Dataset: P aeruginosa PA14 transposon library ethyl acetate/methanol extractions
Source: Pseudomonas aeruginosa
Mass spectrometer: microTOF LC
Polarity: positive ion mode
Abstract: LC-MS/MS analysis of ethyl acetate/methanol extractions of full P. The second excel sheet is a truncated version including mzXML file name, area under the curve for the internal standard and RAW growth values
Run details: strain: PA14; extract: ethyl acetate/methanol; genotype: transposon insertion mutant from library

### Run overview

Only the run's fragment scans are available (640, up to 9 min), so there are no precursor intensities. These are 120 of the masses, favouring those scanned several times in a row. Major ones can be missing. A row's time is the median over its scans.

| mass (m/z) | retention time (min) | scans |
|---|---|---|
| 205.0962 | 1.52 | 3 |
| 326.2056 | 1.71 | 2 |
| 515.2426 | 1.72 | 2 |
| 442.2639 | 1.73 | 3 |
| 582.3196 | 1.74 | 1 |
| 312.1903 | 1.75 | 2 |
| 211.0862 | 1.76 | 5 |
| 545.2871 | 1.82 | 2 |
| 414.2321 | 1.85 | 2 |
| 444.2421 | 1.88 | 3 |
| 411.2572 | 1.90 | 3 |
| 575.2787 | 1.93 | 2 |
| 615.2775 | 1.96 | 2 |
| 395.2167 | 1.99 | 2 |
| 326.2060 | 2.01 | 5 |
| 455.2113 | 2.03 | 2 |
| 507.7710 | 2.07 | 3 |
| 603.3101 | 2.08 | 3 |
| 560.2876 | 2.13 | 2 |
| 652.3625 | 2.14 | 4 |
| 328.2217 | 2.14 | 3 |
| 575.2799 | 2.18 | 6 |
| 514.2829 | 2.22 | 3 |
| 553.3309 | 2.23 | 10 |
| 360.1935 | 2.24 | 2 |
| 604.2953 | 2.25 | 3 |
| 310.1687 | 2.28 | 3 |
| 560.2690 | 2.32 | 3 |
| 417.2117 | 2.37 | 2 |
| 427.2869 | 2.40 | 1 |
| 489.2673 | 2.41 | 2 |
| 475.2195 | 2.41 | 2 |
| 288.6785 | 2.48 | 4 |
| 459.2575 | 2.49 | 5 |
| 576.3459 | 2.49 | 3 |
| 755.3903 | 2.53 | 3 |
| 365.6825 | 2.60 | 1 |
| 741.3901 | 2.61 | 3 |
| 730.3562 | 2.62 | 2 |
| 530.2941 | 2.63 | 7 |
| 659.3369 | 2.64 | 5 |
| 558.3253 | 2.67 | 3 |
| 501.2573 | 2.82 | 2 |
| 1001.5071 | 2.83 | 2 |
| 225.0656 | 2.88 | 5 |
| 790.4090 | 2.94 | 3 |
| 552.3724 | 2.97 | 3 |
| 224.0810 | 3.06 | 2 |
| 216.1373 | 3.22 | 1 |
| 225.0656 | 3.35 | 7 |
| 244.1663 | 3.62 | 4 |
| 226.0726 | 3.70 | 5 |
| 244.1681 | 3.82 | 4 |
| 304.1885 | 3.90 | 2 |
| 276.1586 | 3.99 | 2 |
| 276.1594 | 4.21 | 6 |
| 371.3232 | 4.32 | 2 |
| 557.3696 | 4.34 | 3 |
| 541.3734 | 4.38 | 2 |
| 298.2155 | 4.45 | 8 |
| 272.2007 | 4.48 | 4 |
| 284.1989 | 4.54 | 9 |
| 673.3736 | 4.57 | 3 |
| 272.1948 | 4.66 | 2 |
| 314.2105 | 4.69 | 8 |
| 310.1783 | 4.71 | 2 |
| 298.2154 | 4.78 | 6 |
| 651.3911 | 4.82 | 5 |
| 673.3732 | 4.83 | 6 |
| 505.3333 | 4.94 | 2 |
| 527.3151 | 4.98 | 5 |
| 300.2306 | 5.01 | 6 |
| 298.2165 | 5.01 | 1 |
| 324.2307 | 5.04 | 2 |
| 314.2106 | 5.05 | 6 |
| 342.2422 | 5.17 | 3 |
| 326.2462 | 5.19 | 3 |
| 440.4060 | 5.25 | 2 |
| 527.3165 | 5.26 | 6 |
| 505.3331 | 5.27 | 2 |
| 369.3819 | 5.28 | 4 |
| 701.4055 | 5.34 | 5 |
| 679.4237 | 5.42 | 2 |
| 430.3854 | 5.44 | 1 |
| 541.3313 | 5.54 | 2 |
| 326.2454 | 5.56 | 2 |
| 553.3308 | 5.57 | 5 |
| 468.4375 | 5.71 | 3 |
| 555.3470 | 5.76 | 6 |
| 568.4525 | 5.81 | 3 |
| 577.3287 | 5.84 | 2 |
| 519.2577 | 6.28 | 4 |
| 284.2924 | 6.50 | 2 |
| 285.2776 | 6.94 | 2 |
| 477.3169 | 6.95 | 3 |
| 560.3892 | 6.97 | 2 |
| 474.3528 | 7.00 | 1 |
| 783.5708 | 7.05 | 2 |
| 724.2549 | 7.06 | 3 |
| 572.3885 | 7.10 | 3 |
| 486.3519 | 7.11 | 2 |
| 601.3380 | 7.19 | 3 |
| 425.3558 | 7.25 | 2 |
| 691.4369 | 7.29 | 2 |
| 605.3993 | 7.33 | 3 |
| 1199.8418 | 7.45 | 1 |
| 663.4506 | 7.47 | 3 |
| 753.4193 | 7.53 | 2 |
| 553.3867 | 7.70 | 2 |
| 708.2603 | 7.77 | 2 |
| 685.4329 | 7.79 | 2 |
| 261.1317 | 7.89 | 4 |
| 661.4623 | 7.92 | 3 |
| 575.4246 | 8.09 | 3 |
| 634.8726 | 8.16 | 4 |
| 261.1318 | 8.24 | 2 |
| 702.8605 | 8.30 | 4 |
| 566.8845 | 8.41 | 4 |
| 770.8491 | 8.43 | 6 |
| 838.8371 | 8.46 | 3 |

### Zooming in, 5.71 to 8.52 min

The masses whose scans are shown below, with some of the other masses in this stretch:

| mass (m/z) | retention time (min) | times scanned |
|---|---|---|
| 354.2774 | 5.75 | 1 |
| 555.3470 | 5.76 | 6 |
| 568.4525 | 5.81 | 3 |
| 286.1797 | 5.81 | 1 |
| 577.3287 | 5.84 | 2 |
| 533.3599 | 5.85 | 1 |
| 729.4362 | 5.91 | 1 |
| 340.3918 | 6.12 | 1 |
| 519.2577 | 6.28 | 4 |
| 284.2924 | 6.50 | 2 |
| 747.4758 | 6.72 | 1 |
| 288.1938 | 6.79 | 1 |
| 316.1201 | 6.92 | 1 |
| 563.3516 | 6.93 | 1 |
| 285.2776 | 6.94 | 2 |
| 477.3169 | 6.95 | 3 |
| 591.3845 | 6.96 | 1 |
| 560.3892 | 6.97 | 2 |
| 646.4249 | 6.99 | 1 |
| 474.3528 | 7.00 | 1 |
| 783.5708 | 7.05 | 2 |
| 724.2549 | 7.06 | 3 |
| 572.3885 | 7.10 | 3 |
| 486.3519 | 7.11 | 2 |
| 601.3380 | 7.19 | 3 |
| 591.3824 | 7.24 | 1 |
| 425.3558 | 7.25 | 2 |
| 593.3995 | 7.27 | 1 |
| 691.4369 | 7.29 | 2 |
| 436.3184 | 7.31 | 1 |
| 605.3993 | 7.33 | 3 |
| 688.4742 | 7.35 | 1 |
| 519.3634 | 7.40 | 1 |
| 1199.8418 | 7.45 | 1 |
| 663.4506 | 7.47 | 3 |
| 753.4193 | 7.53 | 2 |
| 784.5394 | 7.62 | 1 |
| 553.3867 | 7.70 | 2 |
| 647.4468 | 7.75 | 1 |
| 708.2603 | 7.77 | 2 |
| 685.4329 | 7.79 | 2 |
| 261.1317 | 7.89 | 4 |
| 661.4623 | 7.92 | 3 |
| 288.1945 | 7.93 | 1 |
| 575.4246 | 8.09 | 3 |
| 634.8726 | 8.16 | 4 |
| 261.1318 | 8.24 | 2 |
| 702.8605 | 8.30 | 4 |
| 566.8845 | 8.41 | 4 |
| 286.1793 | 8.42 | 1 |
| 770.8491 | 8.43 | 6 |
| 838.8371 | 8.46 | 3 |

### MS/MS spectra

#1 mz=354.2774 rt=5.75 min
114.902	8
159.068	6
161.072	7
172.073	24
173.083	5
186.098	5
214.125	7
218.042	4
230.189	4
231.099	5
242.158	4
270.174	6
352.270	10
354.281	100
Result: Best ion formula, uncertain: C24H36NO+. A better scan would help confirm this.

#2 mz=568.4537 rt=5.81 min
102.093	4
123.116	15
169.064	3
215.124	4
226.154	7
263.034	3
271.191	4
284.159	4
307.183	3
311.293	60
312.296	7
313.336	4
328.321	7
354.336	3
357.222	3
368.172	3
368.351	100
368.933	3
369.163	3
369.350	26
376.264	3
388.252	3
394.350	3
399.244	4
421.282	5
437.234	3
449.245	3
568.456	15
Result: C33H62NO6+; most likely C33H61NO6 as [M+H]+. No structure assigned. A better scan would help confirm this. (p = 0.78).
Peak assignments:
- 123.116 C9H15+
- 311.293 C20H39O2+
- 328.321 C20H42NO2+
- 368.351 C23H46NO2+
- 568.456 precursor
Structure candidates for C33H61NO6 [M+H]+, most likely first:
- 15% CCCCCCCCCCCCCCCCCC(=O)OCCN1C(C)(C)CC(OC(=O)CCC(=O)O)CC1(C)C (in silico)
- 85% none of these

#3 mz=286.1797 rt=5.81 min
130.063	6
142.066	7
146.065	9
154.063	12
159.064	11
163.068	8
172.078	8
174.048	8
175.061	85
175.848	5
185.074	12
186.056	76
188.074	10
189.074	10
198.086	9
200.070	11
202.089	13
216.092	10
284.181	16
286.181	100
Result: C18H24NO2+; most likely C18H23NO2 as [M+H]+. No structure assigned. A better scan would help confirm this. (p = 0.74).
Peak assignments:
- 142.066 C10H8N+
- 186.056 C11H8NO2+
- 200.070 C12H10NO2+ (loss of C6H14)
- 286.181 precursor
Structure candidates for C18H23NO2 [M+H]+, most likely first:
- 27% 1-hydroxy-2-(non-1-en-1-yl)quinolin-4-one, CCCCCCCC=Cc1cc(=O)c2ccccc2n1O
- 5% CCCCCCCC=Cc1[nH]c2ccccc2c(=O)c1O (in silico)
- 68% none of these

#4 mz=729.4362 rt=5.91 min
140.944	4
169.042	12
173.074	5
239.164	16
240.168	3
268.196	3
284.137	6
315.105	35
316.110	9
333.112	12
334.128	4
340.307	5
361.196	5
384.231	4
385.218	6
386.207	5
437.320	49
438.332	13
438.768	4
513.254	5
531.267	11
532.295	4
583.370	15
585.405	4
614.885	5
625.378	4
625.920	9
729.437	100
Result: C36H66NaO13+; most likely C36H66O13 as [M+Na]+. No structure assigned. A better scan would help confirm this. (p = 0.76).
Peak assignments:
- 437.320 C24H46NaO5+
- 583.370 C28H55O12+
- 585.405 C32H57O9+
- 729.437 precursor
Structure candidates for C36H66O13 [M+Na]+, most likely first:
- 35% CCCCCCCCCC(CC(=O)O)OC(=O)CC(CCCCCCCCC)OC1OC(C)C(O)C(O)C1OC1OC(C)C(O)C(O)C1O
- 65% none of these

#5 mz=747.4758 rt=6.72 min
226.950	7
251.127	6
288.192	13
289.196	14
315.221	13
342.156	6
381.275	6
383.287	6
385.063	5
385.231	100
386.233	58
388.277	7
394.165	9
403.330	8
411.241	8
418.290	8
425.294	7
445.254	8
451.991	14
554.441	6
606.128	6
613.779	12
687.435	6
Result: Best ion formula, uncertain: C44H68NaO8+. A better scan would help confirm this. (p = 0.79).
Peak assignments:
- 385.231 C22H34NaO4+
- 411.241 C22H35O7+
- 425.294 C24H41O6+

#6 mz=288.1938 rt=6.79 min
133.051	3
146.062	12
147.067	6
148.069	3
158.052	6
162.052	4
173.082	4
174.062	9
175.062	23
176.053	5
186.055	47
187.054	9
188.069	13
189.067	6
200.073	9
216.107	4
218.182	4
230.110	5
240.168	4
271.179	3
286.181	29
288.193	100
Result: Best ion formula, uncertain: C18H26NO2+. A better scan would help confirm this.

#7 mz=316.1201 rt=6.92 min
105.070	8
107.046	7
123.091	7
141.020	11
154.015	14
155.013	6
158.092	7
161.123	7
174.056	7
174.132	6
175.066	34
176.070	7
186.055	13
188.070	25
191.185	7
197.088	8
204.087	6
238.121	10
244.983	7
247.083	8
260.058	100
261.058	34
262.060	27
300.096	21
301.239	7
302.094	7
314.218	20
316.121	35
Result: Tentatively Bumetrizole, Cc1cc(-n2nc3ccc(Cl)cc3n2)c(O)c(C(C)(C)C)c1 (C17H18ClN3O, [M+H]+). (p = 0.56).
Peak assignments:
- 105.070 C8H9+
- 123.091 C7H11N2+
- 141.020 C6H6ClN2+
- 154.015 C6H5ClN3+
- 238.121 C16H16NO+ (loss of CH3ClN2)
- 260.058 C13H11ClN3O+ (loss of C4H8)
- 316.121 precursor
Structure candidates for C17H18ClN3O [M+H]+, most likely first:
- 56% Bumetrizole, Cc1cc(-n2nc3ccc(Cl)cc3n2)c(O)c(C(C)(C)C)c1
- 44% none of these

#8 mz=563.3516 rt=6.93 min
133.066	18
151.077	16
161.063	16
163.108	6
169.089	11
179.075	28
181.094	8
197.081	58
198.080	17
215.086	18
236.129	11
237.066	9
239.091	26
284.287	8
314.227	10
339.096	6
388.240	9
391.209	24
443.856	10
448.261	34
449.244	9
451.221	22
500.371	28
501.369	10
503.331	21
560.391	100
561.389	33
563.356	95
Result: Best ion formula, uncertain: C30H52NaO8+.

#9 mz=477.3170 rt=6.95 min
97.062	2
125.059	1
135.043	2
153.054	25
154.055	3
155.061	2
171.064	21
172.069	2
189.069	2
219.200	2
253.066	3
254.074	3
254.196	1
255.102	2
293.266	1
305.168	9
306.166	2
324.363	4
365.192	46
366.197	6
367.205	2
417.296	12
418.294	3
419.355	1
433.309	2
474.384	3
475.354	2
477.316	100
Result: C26H46NaO6+; most likely C26H46O6 as [M+Na]+. No structure assigned. (p = 0.86).
Peak assignments:
- 97.062 C4H10NaO+
- 153.054 C8H9O3+
- 365.192 C18H30NaO6+
- 417.296 C24H42NaO4+ (loss of C2H4O2)
- 477.316 precursor
Structure candidates for C26H46O6 [M+Na]+, most likely first:
- 6% CCCCC(CC)COC(=O)C1CCC(OC(C)=O)CC1C(=O)OCC(CC)CCCC (in silico)
- 4% CCCCC(CC)COC(=O)C1CC(OC(C)=O)CC(C(=O)OCC(CC)CCCC)C1 (in silico)
- 90% none of these

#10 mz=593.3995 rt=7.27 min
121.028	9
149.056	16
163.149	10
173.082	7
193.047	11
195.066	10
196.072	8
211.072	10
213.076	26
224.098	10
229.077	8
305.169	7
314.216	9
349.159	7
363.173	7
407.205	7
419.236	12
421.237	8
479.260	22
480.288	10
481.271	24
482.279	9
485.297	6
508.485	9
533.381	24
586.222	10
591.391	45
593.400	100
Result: Best ion formula, uncertain: C32H58NaO8+. (p = 0.58).
Peak assignments:
- 149.056 C7H10NaO2+
- 163.149 C12H19+
- 173.082 C8H13O4+
- 195.066 C10H11O4+
- 305.169 C16H26NaO4+
- 349.159 C17H26NaO6+
- 363.173 C18H28NaO6+
- 407.205 C20H32NaO7+
- 419.236 C22H36NaO6+
- 479.260 C24H40NaO8+
- 533.381 C30H54NaO6+ (loss of C2H4O2)
- 593.400 precursor
Structure candidates for C32H58O8 [M+Na]+, most likely first:
- 43% tris(2-ethylhexyl) 2-acetyloxypropane-1,2,3-tricarboxylate, CCCCC(CC)COC(=O)CC(CC(=O)OCC(CC)CCCC)(OC(C)=O)C(=O)OCC(CC)CCCC
- 57% none of these

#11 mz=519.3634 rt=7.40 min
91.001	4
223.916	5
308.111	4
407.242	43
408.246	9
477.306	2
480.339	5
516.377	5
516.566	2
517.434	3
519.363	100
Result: Best ion formula, uncertain: C29H52NaO6+. A better scan would help confirm this. (p = 0.70).
Peak assignments:
- 91.001 C2H3O4+
- 407.242 C21H36NaO6+
- 519.363 precursor

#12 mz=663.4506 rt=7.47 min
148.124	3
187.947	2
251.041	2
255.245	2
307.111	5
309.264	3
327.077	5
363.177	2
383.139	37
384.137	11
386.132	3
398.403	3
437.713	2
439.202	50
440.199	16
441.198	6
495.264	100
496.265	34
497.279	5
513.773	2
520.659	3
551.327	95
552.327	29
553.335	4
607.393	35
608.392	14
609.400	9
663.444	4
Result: Tentatively Tris(2,4-di-tert-butylphenyl)phosphate, CC(C)(C)c1ccc(OP(=O)(Oc2ccc(C(C)(C)C)cc2C(C)(C)C)Oc2ccc(C(C)(C)C)cc2C(C)(C)C)c(C(C)(C)C)c1 (C42H63O4P, [M+H]+). (p = 0.62).
Peak assignments:
- 383.139 C22H24O4P+
- 439.202 C26H32O4P+
- 495.264 C30H40O4P+
- 497.279 C30H42O4P+
- 551.327 C34H48O4P+
- 607.393 C38H56O4P+ (loss of C4H8)
- 609.400 C38H58O4P+ (loss of C4H6)
Structure candidates for C42H63O4P [M+H]+, most likely first:
- 62% Tris(2,4-di-tert-butylphenyl)phosphate, CC(C)(C)c1ccc(OP(=O)(Oc2ccc(C(C)(C)C)cc2C(C)(C)C)Oc2ccc(C(C)(C)C)cc2C(C)(C)C)c(C(C)(C)C)c1
- 38% none of these

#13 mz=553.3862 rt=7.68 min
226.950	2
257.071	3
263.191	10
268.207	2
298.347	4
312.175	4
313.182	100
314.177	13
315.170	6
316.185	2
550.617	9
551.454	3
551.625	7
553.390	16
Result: Best ion formula, uncertain: C30H58NaO5S+. (p = 0.71).
Structure candidates for C30H58O5S [M+Na]+, most likely first:
- 37% Didodecyl 3,3'-sulphinylbispropionate, CCCCCCCCCCCCOC(=O)CC[S+]([O-])CCC(=O)OCCCCCCCCCCCC
- 63% none of these

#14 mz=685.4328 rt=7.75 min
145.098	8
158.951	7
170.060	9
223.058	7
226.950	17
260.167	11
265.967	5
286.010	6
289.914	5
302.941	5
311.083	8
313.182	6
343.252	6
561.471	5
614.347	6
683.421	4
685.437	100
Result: Best ion formula, uncertain: C42H63NaO4P+. This ion alone may not settle the call.

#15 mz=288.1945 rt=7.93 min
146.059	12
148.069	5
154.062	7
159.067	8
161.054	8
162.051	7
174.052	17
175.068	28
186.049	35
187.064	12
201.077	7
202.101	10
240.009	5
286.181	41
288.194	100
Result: Best ion formula, uncertain: C18H26NO2+. A better scan would help confirm this.

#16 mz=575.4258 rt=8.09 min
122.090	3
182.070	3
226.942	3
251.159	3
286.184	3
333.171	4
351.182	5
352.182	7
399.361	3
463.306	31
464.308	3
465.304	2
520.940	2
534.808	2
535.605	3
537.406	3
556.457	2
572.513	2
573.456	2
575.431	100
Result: C33H60NaO6+; most likely C33H60O6 as [M+Na]+. No structure assigned. A better scan would help confirm this. (p = 0.71).
Peak assignments:
- 251.159 C13H24NaO3+
- 333.171 C17H26NaO5+
- 351.182 C17H28NaO6+
- 463.306 C25H44NaO6+
- 537.406 C30H58NaO6+ (loss of C3H2)
- 575.431 precursor
Structure candidates for C33H60O6 [M+Na]+, most likely first:
- 19% tris(2-ethylhexyl) cyclohexane-1,2,4-tricarboxylate, CCCCC(CC)COC(=O)C1CCC(C(=O)OCC(CC)CCCC)C(C(=O)OCC(CC)CCCC)C1
- 6% tris(2-ethylhexyl) cyclohexane-1,3,5-tricarboxylate, CCCCC(CC)COC(=O)C1CC(C(=O)OCC(CC)CCCC)CC(C(=O)OCC(CC)CCCC)C1
- 75% none of these

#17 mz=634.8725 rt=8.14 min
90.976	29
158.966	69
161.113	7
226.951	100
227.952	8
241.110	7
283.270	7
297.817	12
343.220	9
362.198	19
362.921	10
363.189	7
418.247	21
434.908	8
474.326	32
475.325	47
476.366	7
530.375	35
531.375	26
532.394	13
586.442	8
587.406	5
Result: Likely salt cluster ion. A better scan would help confirm this. (p = 0.78)

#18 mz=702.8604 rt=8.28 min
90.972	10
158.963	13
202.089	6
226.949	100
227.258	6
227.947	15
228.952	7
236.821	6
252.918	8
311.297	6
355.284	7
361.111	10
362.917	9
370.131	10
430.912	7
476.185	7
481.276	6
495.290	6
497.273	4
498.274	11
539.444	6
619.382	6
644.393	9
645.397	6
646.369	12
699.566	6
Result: Likely salt cluster ion. A better scan would help confirm this. (p = 0.80)

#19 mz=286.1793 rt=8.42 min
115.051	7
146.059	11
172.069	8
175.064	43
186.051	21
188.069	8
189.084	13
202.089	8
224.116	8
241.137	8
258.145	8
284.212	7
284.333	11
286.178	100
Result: Best ion formula, uncertain: C18H24NO2+.

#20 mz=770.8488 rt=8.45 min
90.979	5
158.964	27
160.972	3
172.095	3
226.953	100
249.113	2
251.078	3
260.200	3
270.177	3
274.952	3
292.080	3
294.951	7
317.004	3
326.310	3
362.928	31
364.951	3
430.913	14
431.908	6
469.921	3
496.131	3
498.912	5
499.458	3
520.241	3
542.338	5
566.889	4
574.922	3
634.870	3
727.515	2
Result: Likely salt cluster ion. (p = 0.90)

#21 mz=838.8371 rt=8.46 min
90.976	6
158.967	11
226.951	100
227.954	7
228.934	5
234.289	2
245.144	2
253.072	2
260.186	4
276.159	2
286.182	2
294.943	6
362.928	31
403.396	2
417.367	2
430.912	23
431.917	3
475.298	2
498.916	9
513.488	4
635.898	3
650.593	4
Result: Likely salt cluster ion. (p = 0.89)

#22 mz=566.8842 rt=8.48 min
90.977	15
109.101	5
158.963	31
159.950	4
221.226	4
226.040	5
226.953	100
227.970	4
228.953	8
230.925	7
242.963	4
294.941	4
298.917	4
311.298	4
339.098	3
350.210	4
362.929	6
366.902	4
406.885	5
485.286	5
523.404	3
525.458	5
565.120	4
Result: Likely salt cluster ion. (p = 0.80)

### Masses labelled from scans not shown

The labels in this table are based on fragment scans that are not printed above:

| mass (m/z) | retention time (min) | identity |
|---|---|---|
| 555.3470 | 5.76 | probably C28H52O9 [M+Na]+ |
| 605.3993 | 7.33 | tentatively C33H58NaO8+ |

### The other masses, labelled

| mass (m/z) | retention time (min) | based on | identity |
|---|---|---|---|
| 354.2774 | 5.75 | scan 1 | tentatively C24H36NO+ |
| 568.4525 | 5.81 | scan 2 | probably C33H61NO6 [M+H]+ |
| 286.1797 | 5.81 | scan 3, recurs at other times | probably C18H23NO2 [M+H]+ (perhaps background, or a peak's tail) |
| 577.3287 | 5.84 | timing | probably [M+2Na-H]+ of the molecule that gives 555.3470 (C28H52O9) |
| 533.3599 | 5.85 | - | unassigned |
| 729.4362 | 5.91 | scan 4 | probably C36H66O13 [M+Na]+ |
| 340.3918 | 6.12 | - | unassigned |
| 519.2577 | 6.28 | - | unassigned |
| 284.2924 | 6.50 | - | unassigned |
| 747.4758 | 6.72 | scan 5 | tentatively C44H68NaO8+ |
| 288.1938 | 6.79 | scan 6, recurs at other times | tentatively C18H26NO2+ (perhaps background, or a peak's tail) |
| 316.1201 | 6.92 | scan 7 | tentatively Bumetrizole, C17H18ClN3O [M+H]+, usually a lab contaminant |
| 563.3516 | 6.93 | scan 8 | tentatively C30H52NaO8+ |
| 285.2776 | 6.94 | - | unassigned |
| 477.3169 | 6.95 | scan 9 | probably C26H46O6 [M+Na]+ |
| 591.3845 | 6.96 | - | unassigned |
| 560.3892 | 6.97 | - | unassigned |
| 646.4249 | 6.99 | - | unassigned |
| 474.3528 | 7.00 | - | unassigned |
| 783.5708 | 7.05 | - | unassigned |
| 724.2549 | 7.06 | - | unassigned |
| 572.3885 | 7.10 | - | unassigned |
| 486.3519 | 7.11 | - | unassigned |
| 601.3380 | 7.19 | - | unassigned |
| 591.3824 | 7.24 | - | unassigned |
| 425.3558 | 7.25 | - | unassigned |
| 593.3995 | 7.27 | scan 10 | tentatively C32H58NaO8+ |
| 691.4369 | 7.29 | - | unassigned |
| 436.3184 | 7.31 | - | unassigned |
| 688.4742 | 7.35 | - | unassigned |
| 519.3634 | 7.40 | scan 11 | tentatively C29H52NaO6+ |
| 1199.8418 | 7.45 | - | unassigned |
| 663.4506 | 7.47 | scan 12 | tentatively Tris(2,4-di-tert-butylphenyl)phosphate, C42H63O4P [M+H]+, usually a lab contaminant |
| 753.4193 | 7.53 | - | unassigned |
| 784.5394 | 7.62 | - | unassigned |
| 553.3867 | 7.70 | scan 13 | tentatively C30H58NaO5S+ |
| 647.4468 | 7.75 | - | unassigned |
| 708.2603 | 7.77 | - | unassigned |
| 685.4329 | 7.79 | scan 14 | tentatively C42H63NaO4P+ |
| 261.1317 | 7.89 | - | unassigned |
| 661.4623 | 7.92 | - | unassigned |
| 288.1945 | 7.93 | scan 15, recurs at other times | tentatively C18H26NO2+ (perhaps background, or a peak's tail) |
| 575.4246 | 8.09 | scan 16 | probably C33H60O6 [M+Na]+ |
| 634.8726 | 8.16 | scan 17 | probably a salt cluster ion |
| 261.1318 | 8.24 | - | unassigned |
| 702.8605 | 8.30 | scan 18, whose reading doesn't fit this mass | unassigned |
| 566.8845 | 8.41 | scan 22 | probably a salt cluster ion |
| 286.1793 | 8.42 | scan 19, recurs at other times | tentatively C18H24NO2+ (perhaps background, or a peak's tail) |
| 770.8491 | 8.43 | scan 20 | probably a salt cluster ion |
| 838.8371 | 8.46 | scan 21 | probably a salt cluster ion |

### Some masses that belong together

- At 5.76 min, 2 masses probably come from one molecule, C28H52O9: 555.3470 [M+Na]+ and 577.3287 [M+2Na-H]+.